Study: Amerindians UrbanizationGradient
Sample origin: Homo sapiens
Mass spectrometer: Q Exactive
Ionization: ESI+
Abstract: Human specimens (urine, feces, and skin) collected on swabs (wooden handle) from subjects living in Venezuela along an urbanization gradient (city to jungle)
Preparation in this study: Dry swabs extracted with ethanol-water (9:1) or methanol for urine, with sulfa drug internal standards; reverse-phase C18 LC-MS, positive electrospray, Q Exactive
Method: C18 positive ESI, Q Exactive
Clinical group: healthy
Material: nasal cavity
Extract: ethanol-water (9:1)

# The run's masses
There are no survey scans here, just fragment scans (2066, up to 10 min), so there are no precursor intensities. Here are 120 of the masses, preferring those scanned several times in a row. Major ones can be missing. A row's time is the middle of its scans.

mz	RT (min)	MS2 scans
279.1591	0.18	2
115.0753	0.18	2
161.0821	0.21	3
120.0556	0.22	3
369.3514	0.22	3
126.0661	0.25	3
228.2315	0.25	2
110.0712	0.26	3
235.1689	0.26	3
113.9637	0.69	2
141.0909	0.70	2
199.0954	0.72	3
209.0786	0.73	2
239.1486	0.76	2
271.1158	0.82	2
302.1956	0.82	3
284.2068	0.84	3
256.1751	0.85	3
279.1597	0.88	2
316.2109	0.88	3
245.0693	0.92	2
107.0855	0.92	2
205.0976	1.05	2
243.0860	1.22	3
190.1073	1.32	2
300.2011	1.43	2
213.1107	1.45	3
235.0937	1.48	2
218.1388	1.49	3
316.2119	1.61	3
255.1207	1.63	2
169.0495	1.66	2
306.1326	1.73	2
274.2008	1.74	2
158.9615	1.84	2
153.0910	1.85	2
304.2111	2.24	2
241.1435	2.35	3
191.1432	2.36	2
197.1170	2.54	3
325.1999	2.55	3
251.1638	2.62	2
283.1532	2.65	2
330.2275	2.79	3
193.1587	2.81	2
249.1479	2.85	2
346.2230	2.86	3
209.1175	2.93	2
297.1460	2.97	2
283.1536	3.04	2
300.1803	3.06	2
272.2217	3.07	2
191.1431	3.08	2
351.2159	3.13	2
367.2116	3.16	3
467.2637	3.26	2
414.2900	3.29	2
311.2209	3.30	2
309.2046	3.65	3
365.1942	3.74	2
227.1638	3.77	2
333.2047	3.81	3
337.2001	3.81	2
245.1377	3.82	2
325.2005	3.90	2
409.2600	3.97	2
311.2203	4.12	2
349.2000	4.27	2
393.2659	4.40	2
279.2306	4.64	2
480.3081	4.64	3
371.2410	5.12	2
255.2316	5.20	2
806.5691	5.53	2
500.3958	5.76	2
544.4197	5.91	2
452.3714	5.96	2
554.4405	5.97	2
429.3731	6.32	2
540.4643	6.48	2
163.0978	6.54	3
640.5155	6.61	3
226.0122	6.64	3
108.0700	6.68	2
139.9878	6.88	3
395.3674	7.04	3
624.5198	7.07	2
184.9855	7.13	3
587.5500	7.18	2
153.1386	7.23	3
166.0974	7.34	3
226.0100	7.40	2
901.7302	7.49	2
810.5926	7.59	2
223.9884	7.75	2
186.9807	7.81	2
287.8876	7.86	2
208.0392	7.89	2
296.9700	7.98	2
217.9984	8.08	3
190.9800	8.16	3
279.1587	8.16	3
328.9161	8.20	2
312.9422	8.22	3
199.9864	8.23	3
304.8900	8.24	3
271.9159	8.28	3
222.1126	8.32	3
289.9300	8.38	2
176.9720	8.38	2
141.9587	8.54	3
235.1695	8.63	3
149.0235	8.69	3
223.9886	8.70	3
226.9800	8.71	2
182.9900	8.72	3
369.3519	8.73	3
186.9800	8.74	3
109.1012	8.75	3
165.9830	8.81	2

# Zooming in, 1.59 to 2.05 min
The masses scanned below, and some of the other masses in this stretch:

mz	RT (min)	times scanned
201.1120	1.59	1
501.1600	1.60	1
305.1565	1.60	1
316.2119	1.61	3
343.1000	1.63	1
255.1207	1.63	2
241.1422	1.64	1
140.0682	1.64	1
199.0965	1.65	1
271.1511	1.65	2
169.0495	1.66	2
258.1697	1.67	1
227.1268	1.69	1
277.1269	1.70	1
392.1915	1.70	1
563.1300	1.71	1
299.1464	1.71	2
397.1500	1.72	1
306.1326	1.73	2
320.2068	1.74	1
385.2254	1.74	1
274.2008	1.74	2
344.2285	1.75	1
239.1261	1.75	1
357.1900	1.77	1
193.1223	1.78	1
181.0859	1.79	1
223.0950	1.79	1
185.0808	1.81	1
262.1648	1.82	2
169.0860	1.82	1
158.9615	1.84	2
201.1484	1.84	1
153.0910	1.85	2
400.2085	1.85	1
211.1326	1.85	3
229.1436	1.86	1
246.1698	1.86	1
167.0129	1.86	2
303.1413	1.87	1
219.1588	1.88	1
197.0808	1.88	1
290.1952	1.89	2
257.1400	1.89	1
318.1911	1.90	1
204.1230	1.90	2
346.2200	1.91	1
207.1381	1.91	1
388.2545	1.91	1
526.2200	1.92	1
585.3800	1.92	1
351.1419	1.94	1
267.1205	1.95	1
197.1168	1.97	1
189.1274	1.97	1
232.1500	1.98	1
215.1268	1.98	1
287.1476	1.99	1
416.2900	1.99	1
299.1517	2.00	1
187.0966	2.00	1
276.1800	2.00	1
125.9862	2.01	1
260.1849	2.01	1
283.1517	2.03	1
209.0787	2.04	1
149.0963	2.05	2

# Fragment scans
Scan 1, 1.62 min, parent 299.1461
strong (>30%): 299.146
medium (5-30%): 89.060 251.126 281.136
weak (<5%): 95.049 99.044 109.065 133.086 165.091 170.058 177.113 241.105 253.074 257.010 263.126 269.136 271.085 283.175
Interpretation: C13H24NaO6+; most likely C13H24O6 as [M+Na]+. No structure assigned.
Peak assignments:
- 299.146 C13H24NaO6+ (precursor)
- 281.136 C13H22NaO5+ (H2O lost)
- 269.136 C12H22NaO5+ (CH2O lost)
- 251.126 C12H20NaO4+ (CH4O2 lost)
- 241.105 C10H18NaO5+ (C3H6O lost)
- 177.113 C8H17O4+ (C5H7NaO2 lost)
- 165.091 C10H13O2+
- 109.065 C7H9O+
- 99.044 C5H7O2+
- 95.049 C6H7O+
- 89.060 C4H9O2+

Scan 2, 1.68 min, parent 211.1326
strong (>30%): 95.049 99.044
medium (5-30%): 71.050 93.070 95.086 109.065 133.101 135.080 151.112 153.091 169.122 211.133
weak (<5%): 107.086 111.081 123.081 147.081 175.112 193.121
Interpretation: The ion is C12H19O3+.
Peak assignments:
- 211.133 C12H19O3+ (precursor)
- 193.121 C12H17O2+ (H2O lost)
- 175.112 C12H15O+ (2 H2O lost)
- 169.122 C10H17O2+ (C2H2O lost)
- 153.091 C9H13O2+ (C3H6O lost)
- 151.112 C10H15O+ (C2H4O2 lost)
- 135.080 C9H11O+ (C3H8O2 lost)
- 109.065 C7H9O+ (C5H10O2 lost)
- 99.044 C5H7O2+ (C7H12O lost)
- 95.086 C7H11+ (C5H8O3 lost)
- 95.049 C6H7O+ (C6H12O2 lost)
- 93.070 C7H9+ (C5H10O3 lost)
- 71.050 C4H7O+ (C8H12O2 lost)

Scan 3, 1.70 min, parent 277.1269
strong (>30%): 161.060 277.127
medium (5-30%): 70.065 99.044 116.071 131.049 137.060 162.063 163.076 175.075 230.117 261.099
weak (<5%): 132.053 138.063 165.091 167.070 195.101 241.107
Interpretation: Fragments with one fitting formula: 116.071 C5H10NO2+, 70.065 C4H8N+. Often a marker: 70.065 (proline immonium); isomers are possible. No confident formula. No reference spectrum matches.

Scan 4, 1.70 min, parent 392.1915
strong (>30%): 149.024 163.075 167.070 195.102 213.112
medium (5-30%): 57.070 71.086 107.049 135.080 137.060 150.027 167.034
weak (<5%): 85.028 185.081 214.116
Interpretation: [M+NH4]+ of C17H26O9; a weak lead is Dihydrosyringin, COc1cc(CCCO)cc(OC)c1OC1OC(CO)C(O)C(O)C1O or something close to it. Class: Organooxygen compounds.
Peak assignments:
- 213.112 C11H17O4+ (C6H13NO5 lost)
- 195.102 C11H15O3+ (C6H15NO6 lost)
- 185.081 C9H13O4+
- 167.070 C9H11O3+
- 167.034 C8H7O4+
- 163.075 C10H11O2+
- 149.024 C8H5O3+
- 137.060 C8H9O2+
- 135.080 C9H11O+
- 107.049 C7H7O+
- 71.086 C5H11+
- 57.070 C4H9+

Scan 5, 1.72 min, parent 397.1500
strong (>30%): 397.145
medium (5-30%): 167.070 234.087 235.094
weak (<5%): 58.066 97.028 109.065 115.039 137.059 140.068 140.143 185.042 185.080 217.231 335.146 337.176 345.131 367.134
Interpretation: Appears at about the same time as scan 4, and the two masses fit one molecule, C17H26O9, as [M+NH4]+ there and [M+Na]+ here. That would make the ion C17H26NaO9+.
Candidates for C17H26O9 [M+Na]+, with the chance of each:
- 0.23 Dihydrosyringin, COc1cc(CCCO)cc(OC)c1OC1OC(CO)C(O)C(O)C1O
- 0.77 something else
Peak assignments:
- 397.145 C17H26NaO9+ (precursor)
- 367.134 C16H24NaO8+ (CH2O lost)
- 335.146 C16H24NaO6+ (CH2O3 lost)
- 235.094 C11H16NaO4+ (C6H10O5 lost)
- 234.087 C11H15NaO4+•
- 185.080 C9H13O4+
- 185.042 C6H10NaO5+
- 167.070 C9H11O3+
- 137.059 C8H9O2+
- 115.039 C5H7O3+
- 109.065 C7H9O+
- 97.028 C5H5O2+

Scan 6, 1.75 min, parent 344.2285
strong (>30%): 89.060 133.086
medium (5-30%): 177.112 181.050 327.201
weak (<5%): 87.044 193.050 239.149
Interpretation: Best structure, with high confidence: heptaethylene glycol, OCCOCCOCCOCCOCCOCCOCCO (C14H30O8, [M+NH4]+). Class: Organooxygen compounds.
Candidates for C14H30O8 [M+NH4]+, with the chance of each:
- 0.96 heptaethylene glycol, OCCOCCOCCOCCOCCOCCOCCO
- 0.04 something else
Peak assignments:
- 327.201 C14H31O8+ (NH3 lost)
- 177.112 C8H17O4+ (*CCOCCOCCOCCO)
- 89.060 C4H9O2+ (*CCOCCO)

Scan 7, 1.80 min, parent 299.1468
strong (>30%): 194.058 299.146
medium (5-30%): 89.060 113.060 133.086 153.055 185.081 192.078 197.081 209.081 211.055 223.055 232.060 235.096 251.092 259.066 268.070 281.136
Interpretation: The ion is C13H24NaO6+. A better scan would help confirm this.

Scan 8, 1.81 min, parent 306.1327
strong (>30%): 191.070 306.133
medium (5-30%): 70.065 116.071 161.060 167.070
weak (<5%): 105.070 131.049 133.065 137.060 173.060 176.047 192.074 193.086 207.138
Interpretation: Ion formula probably C16H20NO5+.
Peak assignments:
- 306.133 C16H20NO5+ (precursor)
- 193.086 C11H13O3+ (C5H7NO2 lost)
- 191.070 C11H11O3+ (C5H9NO2 lost)
- 173.060 C11H9O2+ (C5H11NO3 lost)
- 167.070 C9H11O3+ (C7H9NO2 lost)
- 161.060 C10H9O2+ (C6H11NO3 lost)
- 137.060 C8H9O2+ (C8H11NO3 lost)
- 133.065 C9H9O+ (C7H11NO4 lost)
- 131.049 C9H7O+ (C7H13NO4 lost)
- 116.071 C5H10NO2+ (C11H10O3 lost)
- 70.065 C4H8N+

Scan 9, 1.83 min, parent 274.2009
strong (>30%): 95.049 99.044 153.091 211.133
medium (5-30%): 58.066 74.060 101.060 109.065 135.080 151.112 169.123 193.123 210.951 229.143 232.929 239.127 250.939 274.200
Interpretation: Ion formula probably C14H28NO4+.
Peak assignments:
- 274.200 C14H28NO4+ (precursor)
- 229.143 C12H21O4+ (C2H7N lost)
- 211.133 C12H19O3+
- 193.123 C12H17O2+
- 169.123 C10H17O2+ (C4H11NO2 lost)
- 135.080 C9H11O+
- 109.065 C7H9O+
- 101.060 C5H9O2+ (C9H19NO2 lost)
- 99.044 C5H7O2+ (C9H21NO2 lost)
- 95.049 C6H7O+

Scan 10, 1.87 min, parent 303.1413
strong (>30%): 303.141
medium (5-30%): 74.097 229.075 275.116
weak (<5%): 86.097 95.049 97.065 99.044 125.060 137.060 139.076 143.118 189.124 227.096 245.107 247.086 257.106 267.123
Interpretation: Fragments with one fitting formula: 86.097 C5H12N+, 74.097 C4H12N+. Often a marker: 86.097 (leucine or isoleucine immonium); isomers are possible. No confident formula. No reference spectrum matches.

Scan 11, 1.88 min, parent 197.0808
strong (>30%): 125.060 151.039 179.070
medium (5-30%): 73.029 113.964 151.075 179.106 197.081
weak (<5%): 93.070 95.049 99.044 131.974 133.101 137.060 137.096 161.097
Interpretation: [M+H]+ of C10H12O4; best candidate, uncertain: beta-Hydroxypropiovanillone, COc1cc(C(=O)CCO)ccc1O. Class: Organooxygen compounds.
Candidates for C10H12O4 [M+H]+, with the chance of each:
- 0.56 beta-Hydroxypropiovanillone, COc1cc(C(=O)CCO)ccc1O
- 0.03 3-hydroxy-1-(3-hydroxy-4-methoxyphenyl)propan-1-one, COc1ccc(C(=O)CCO)cc1O
- 0.41 something else
Peak assignments:
- 197.081 C10H13O4+ (precursor)
- 179.070 C10H11O3+ (H2O lost)
- 151.075 C9H11O2+ (CH2O2 lost)
- 151.039 C8H7O3+ (C2H6O lost)
- 125.060 C7H9O2+ (C3H4O2 lost)
- 73.029 C3H5O2+ (C7H8O2 lost)

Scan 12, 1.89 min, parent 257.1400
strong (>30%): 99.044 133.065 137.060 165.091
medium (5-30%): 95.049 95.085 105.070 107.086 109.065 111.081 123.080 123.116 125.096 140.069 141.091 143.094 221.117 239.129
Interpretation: C13H21O5+; most likely C13H20O5 as [M+H]+. No structure assigned.
Peak assignments:
- 239.129 C13H19O4+ (H2O lost)
- 221.117 C13H17O3+ (2 H2O lost)
- 165.091 C10H13O2+ (C3H8O3 lost)
- 141.091 C8H13O2+ (C5H8O3 lost)
- 137.060 C8H9O2+ (C5H12O3 lost)
- 133.065 C9H9O+
- 123.116 C9H15+ (C4H6O5 lost)
- 111.081 C7H11O+ (C6H10O4 lost)
- 109.065 C7H9O+ (C6H12O4 lost)
- 107.086 C8H11+ (C5H10O5 lost)
- 105.070 C8H9+ (C5H12O5 lost)
- 99.044 C5H7O2+ (C8H14O3 lost)
- 95.085 C7H11+ (C6H10O5 lost)
- 95.049 C6H7O+ (C7H14O4 lost)

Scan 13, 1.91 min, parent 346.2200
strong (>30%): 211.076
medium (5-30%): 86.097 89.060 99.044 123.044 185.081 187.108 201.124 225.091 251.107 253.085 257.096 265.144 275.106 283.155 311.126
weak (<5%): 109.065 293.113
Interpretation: Ion formula probably C17H32NO6+. The call may need more than this one scan. Much of the strong signal is not assigned to this ion.

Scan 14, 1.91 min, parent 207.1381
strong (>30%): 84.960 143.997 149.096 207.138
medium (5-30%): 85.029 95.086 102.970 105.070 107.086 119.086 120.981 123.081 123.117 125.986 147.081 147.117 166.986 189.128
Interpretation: The ion is C13H19O2+.
Peak assignments:
- 207.138 C13H19O2+ (precursor)
- 189.128 C13H17O+ (H2O lost)
- 149.096 C10H13O+ (C3H6O lost)
- 147.117 C11H15+ (C2H4O2 lost)
- 147.081 C10H11O+ (C3H8O lost)
- 123.117 C9H15+ (C4H4O2 lost)
- 119.086 C9H11+ (C4H8O2 lost)
- 107.086 C8H11+ (C5H8O2 lost)
- 105.070 C8H9+ (C5H10O2 lost)
- 95.086 C7H11+ (C6H8O2 lost)
- 85.029 C4H5O2+ (C9H14 lost)

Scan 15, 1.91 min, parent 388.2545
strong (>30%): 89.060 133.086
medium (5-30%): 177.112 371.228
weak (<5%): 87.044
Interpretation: [M+NH4]+ of C16H34O9, probably Octaethylene glycol, OCCOCCOCCOCCOCCOCCOCCOCCO. Class: Organooxygen compounds.
Candidates for C16H34O9 [M+NH4]+, with the chance of each:
- 0.75 Octaethylene glycol, OCCOCCOCCOCCOCCOCCOCCOCCO
- 0.25 something else
Peak assignments:
- 371.228 C16H35O9+ (NH3 lost)
- 177.112 C8H17O4+ (*CCOCCOCCOCCO)
- 89.060 C4H9O2+ (*CCOCCO)

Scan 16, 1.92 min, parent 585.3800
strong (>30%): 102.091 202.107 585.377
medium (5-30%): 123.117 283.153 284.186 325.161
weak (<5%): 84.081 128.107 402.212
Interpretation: Ion formula probably C30H53N2O9+.
Candidates for C30H52N2O9 [M+H]+, with the chance of each:
- 0.10 CC1(C)CC(OC(=O)CCC(=O)OC2CC(C)(C)N(CCOC(=O)CCC(=O)O)C(C)(C)C2)CC(C)(C)N1CCO (in silico)
- 0.90 something else
Peak assignments:
- 585.377 C30H53N2O9+ (precursor)
- 325.161 C12H25N2O8+
- 284.186 C15H26NO4+
- 283.153 C15H23O5+
- 202.107 C9H16NO4+
- 128.107 C7H14NO+
- 123.117 C9H15+
- 102.091 C5H12NO+

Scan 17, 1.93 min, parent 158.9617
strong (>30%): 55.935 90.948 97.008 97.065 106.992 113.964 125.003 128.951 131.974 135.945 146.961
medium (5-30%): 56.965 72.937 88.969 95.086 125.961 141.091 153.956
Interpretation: Reads as salt cluster ion.

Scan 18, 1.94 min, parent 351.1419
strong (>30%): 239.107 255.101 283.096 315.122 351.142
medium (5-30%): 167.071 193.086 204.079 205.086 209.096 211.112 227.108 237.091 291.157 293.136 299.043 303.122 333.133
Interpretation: Losses from the precursor: H2O to 333.133, 2 H2O to 315.122, C6H10O4 to 205.086. Formula candidates: C18H23O7+, score 0.78. The first would be C18H22O7 as [M+H]+. If C18H23O7+: assigned ions: 333.133 C18H21O6+, 315.122 C18H19O5+, 303.122 C17H19O5+, 283.096 C17H15O4+, 255.101 C16H15O3+, 239.107 C16H15O2+, 237.091 C16H13O2+, 227.108 C15H15O2+, 211.112 C15H15O+, 209.096 C15H13O+, 205.086 C12H13O3+, 193.086 C11H13O3+, 167.071 C9H11O3+. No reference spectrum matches.

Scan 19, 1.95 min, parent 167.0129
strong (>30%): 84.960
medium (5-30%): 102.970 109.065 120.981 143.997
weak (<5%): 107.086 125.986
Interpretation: Reads as inorganic or metal-containing ion.

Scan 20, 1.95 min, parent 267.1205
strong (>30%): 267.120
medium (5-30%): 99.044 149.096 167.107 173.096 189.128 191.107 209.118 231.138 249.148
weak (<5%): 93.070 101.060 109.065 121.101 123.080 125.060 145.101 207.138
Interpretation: C12H20NaO5+; most likely C12H20O5 as [M+Na]+. No structure assigned.
Peak assignments:
- 267.120 C12H20NaO5+ (precursor)
- 209.118 C12H17O3+
- 191.107 C12H15O2+
- 173.096 C12H13O+
- 167.107 C10H15O2+ (C2H5NaO3 lost)
- 149.096 C10H13O+
- 145.101 C11H13+
- 125.060 C7H9O2+ (C5H11NaO3 lost)
- 109.065 C7H9O+ (C5H11NaO4 lost)
- 101.060 C5H9O2+ (C7H11NaO3 lost)
- 99.044 C5H7O2+ (C7H13NaO3 lost)
- 93.070 C7H9+ (C5H11NaO5 lost)

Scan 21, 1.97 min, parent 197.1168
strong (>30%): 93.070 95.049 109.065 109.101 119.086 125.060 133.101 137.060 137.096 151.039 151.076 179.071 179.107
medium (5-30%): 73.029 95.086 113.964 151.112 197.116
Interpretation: The ion is C11H17O3+.
Peak assignments:
- 197.116 C11H17O3+ (precursor)
- 179.107 C11H15O2+ (H2O lost)
- 151.112 C10H15O+ (CH2O2 lost)
- 151.076 C9H11O2+ (C2H6O lost)
- 137.096 C9H13O+ (C2H4O2 lost)
- 137.060 C8H9O2+ (C3H8O lost)
- 125.060 C7H9O2+ (C4H8O lost)
- 119.086 C9H11+ (C2H6O3 lost)
- 109.101 C8H13+ (C3H4O3 lost)
- 109.065 C7H9O+ (C4H8O2 lost)
- 95.086 C7H11+ (C4H6O3 lost)
- 95.049 C6H7O+ (C5H10O2 lost)
- 93.070 C7H9+ (C4H8O3 lost)
- 73.029 C3H5O2+ (C8H12O lost)

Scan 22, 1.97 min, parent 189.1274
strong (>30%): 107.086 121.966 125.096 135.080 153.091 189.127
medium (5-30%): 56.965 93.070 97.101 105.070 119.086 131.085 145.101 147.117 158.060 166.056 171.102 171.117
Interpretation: The ion is C13H17O+.
Peak assignments:
- 189.127 C13H17O+ (precursor)
- 171.117 C13H15+ (H2O lost)
- 147.117 C11H15+ (C2H2O lost)
- 145.101 C11H13+ (C2H4O lost)
- 135.080 C9H11O+ (C4H6 lost)
- 131.085 C10H11+ (C3H6O lost)
- 119.086 C9H11+ (C4H6O lost)
- 107.086 C8H11+ (C5H6O lost)
- 105.070 C8H9+ (C5H8O lost)
- 97.101 C7H13+ (C6H4O lost)
- 93.070 C7H9+ (C6H8O lost)

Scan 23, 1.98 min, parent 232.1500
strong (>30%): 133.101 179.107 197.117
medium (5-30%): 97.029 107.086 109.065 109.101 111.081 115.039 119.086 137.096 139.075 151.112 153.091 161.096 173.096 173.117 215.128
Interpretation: No confident formula. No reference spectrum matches.

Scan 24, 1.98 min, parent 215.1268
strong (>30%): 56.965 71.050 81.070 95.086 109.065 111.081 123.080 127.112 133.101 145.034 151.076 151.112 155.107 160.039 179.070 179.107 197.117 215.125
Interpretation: Losses from the precursor: H2O to 197.117, 2 H2O to 179.107, C2H4O2 to 155.107, CH2O2 + H2O to 151.112. Fragments with one fitting formula: 95.086 C7H11+, 81.070 C6H9+. No confident formula. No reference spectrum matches.

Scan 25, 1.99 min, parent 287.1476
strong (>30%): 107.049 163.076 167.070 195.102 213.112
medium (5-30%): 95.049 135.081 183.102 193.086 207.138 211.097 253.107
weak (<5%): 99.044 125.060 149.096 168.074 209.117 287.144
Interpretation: C14H23O6+; most likely C14H22O6 as [M+H]+. No structure assigned.
Candidates for C14H22O6 [M+H]+, with the chance of each:
- 0.14 COc1cc(CCCO)cc(OC)c1OC(CO)CO
- 0.86 something else
Peak assignments:
- 253.107 C13H17O5+
- 213.112 C11H17O4+ (C3H6O2 lost)
- 211.097 C11H15O4+ (C3H8O2 lost)
- 209.117 C12H17O3+ (C2H6O3 lost)
- 207.138 C13H19O2+ (CH4O4 lost)
- 195.102 C11H15O3+ (C3H8O3 lost)
- 193.086 C11H13O3+
- 183.102 C10H15O3+ (C4H8O3 lost)
- 167.070 C9H11O3+ (C5H12O3 lost)
- 135.081 C9H11O+ (C5H12O5 lost)
- 107.049 C7H7O+ (C7H16O5 lost)
- 99.044 C5H7O2+ (C9H16O4 lost)
- 95.049 C6H7O+ (C8H16O5 lost)

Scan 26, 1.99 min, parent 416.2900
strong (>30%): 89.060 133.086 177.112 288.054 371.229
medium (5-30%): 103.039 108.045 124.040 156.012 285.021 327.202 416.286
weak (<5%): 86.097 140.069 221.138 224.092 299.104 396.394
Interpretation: Fragments with one fitting formula: 103.039 C4H7O3+, 89.060 C4H9O2+. Often a marker: 89.060 (polyethylene glycol unit); isomers are possible. No confident formula. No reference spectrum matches.

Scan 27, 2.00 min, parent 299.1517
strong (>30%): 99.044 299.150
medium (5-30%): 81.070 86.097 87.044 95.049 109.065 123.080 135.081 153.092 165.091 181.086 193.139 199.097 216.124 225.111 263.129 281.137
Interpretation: Fragments with one fitting formula: 87.044 C4H7O2+, 86.097 C5H12N+, 81.070 C6H9+. Often a marker: 86.097 (leucine or isoleucine immonium); isomers are possible. No confident formula. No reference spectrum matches.

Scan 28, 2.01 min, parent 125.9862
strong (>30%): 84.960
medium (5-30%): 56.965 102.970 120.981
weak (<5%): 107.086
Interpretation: Likely calcium adduct ion: CaC3H4NO2+.

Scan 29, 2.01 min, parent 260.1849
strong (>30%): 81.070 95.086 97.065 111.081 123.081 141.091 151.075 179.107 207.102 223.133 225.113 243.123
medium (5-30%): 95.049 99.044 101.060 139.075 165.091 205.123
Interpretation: C13H26NO4+; most likely C13H22O4 as [M+NH4]+. No structure assigned.
Peak assignments:
- 179.107 C11H15O2+
- 165.091 C10H13O2+
- 141.091 C8H13O2+ (C5H13NO2 lost)
- 139.075 C8H11O2+
- 111.081 C7H11O+ (C6H15NO3 lost)
- 101.060 C5H9O2+ (C8H17NO2 lost)
- 99.044 C5H7O2+ (C8H19NO2 lost)
- 97.065 C6H9O+ (C7H17NO3 lost)
- 95.086 C7H11+ (C6H15NO4 lost)
- 95.049 C6H7O+
- 81.070 C6H9+ (C7H17NO4 lost)

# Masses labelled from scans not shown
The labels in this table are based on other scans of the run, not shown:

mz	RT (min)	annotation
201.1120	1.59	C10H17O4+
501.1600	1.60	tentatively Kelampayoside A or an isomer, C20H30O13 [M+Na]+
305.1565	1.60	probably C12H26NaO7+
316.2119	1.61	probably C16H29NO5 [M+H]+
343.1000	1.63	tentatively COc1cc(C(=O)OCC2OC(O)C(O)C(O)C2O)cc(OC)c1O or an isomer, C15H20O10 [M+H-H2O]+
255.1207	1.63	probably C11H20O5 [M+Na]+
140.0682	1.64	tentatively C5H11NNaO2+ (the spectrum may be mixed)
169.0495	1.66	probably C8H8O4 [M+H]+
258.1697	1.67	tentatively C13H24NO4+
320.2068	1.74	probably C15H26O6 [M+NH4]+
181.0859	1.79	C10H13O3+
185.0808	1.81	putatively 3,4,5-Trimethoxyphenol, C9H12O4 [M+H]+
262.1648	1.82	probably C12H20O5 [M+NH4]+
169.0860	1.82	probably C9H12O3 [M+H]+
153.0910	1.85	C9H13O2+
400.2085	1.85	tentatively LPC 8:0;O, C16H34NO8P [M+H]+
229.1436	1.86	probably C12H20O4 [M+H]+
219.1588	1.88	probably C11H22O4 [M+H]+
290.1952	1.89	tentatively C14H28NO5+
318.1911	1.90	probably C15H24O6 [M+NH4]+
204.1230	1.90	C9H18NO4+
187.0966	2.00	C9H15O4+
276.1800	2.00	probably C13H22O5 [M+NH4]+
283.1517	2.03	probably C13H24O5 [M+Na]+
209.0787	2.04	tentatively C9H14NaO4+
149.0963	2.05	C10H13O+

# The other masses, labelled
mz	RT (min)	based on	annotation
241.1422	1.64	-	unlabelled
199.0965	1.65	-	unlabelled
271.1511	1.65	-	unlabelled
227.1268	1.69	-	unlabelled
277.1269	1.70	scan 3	unlabelled
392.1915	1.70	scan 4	tentatively Dihydrosyringin or an isomer, C17H26O9 [M+NH4]+
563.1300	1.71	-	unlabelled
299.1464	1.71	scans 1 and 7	probably C13H24O6 [M+Na]+
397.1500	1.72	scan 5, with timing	probably [M+Na]+ of the molecule that gives 392.1915 (tentatively Dihydrosyringin or an isomer)
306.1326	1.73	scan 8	tentatively C16H20NO5+
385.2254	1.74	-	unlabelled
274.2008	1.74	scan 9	tentatively C14H28NO4+
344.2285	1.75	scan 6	heptaethylene glycol, C14H30O8 [M+NH4]+, usually a lab contaminant
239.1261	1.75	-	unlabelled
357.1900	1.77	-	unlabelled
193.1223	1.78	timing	probably [M+H-2H2O]+ of the molecule that gives 229.1436 (C12H20O4)
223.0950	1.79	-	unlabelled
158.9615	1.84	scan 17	probably a salt cluster ion
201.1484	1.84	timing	probably [M+H-H2O]+ of the molecule that gives 219.1588 (C11H22O4)
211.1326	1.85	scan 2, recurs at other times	C12H19O3+ (perhaps background, or a peak's tail)
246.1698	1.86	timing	probably [M+NH4]+ of the molecule that gives 229.1436 (C12H20O4)
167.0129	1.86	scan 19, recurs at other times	probably an inorganic or metal-containing ion (perhaps background, or a peak's tail)
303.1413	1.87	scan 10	unlabelled
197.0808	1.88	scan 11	tentatively beta-Hydroxypropiovanillone, C10H12O4 [M+H]+
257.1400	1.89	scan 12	probably C13H20O5 [M+H]+
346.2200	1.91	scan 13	tentatively C17H32NO6+ (the spectrum may be mixed)
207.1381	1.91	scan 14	C13H19O2+
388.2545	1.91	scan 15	likely Octaethylene glycol, C16H34O9 [M+NH4]+, usually a lab contaminant
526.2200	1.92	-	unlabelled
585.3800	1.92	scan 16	tentatively C30H53N2O9+
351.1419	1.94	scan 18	unlabelled
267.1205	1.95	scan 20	probably C12H20O5 [M+Na]+
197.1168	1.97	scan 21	C11H17O3+
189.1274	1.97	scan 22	C13H17O+
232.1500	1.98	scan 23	unlabelled
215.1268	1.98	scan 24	unlabelled
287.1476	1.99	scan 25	probably C14H22O6 [M+H]+
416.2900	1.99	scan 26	unlabelled
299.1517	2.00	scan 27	unlabelled
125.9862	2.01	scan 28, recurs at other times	probably a calcium adduct ion (perhaps background, or a peak's tail)
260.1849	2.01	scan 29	probably C13H22O4 [M+NH4]+

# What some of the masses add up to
- At 1.70 min, 2 masses probably come from one molecule, tentatively Dihydrosyringin or an isomer (C17H26O9): 392.1915 [M+NH4]+ and 397.1500 [M+Na]+.
- At 1.86 min, 3 masses probably come from one molecule, C12H20O4: 229.1436 [M+H]+, 246.1698 [M+NH4]+ and 193.1223 [M+H-2H2O]+.
- At 1.88 min, 2 masses probably come from one molecule, C11H22O4: 219.1588 [M+H]+ and 201.1484 [M+H-H2O]+.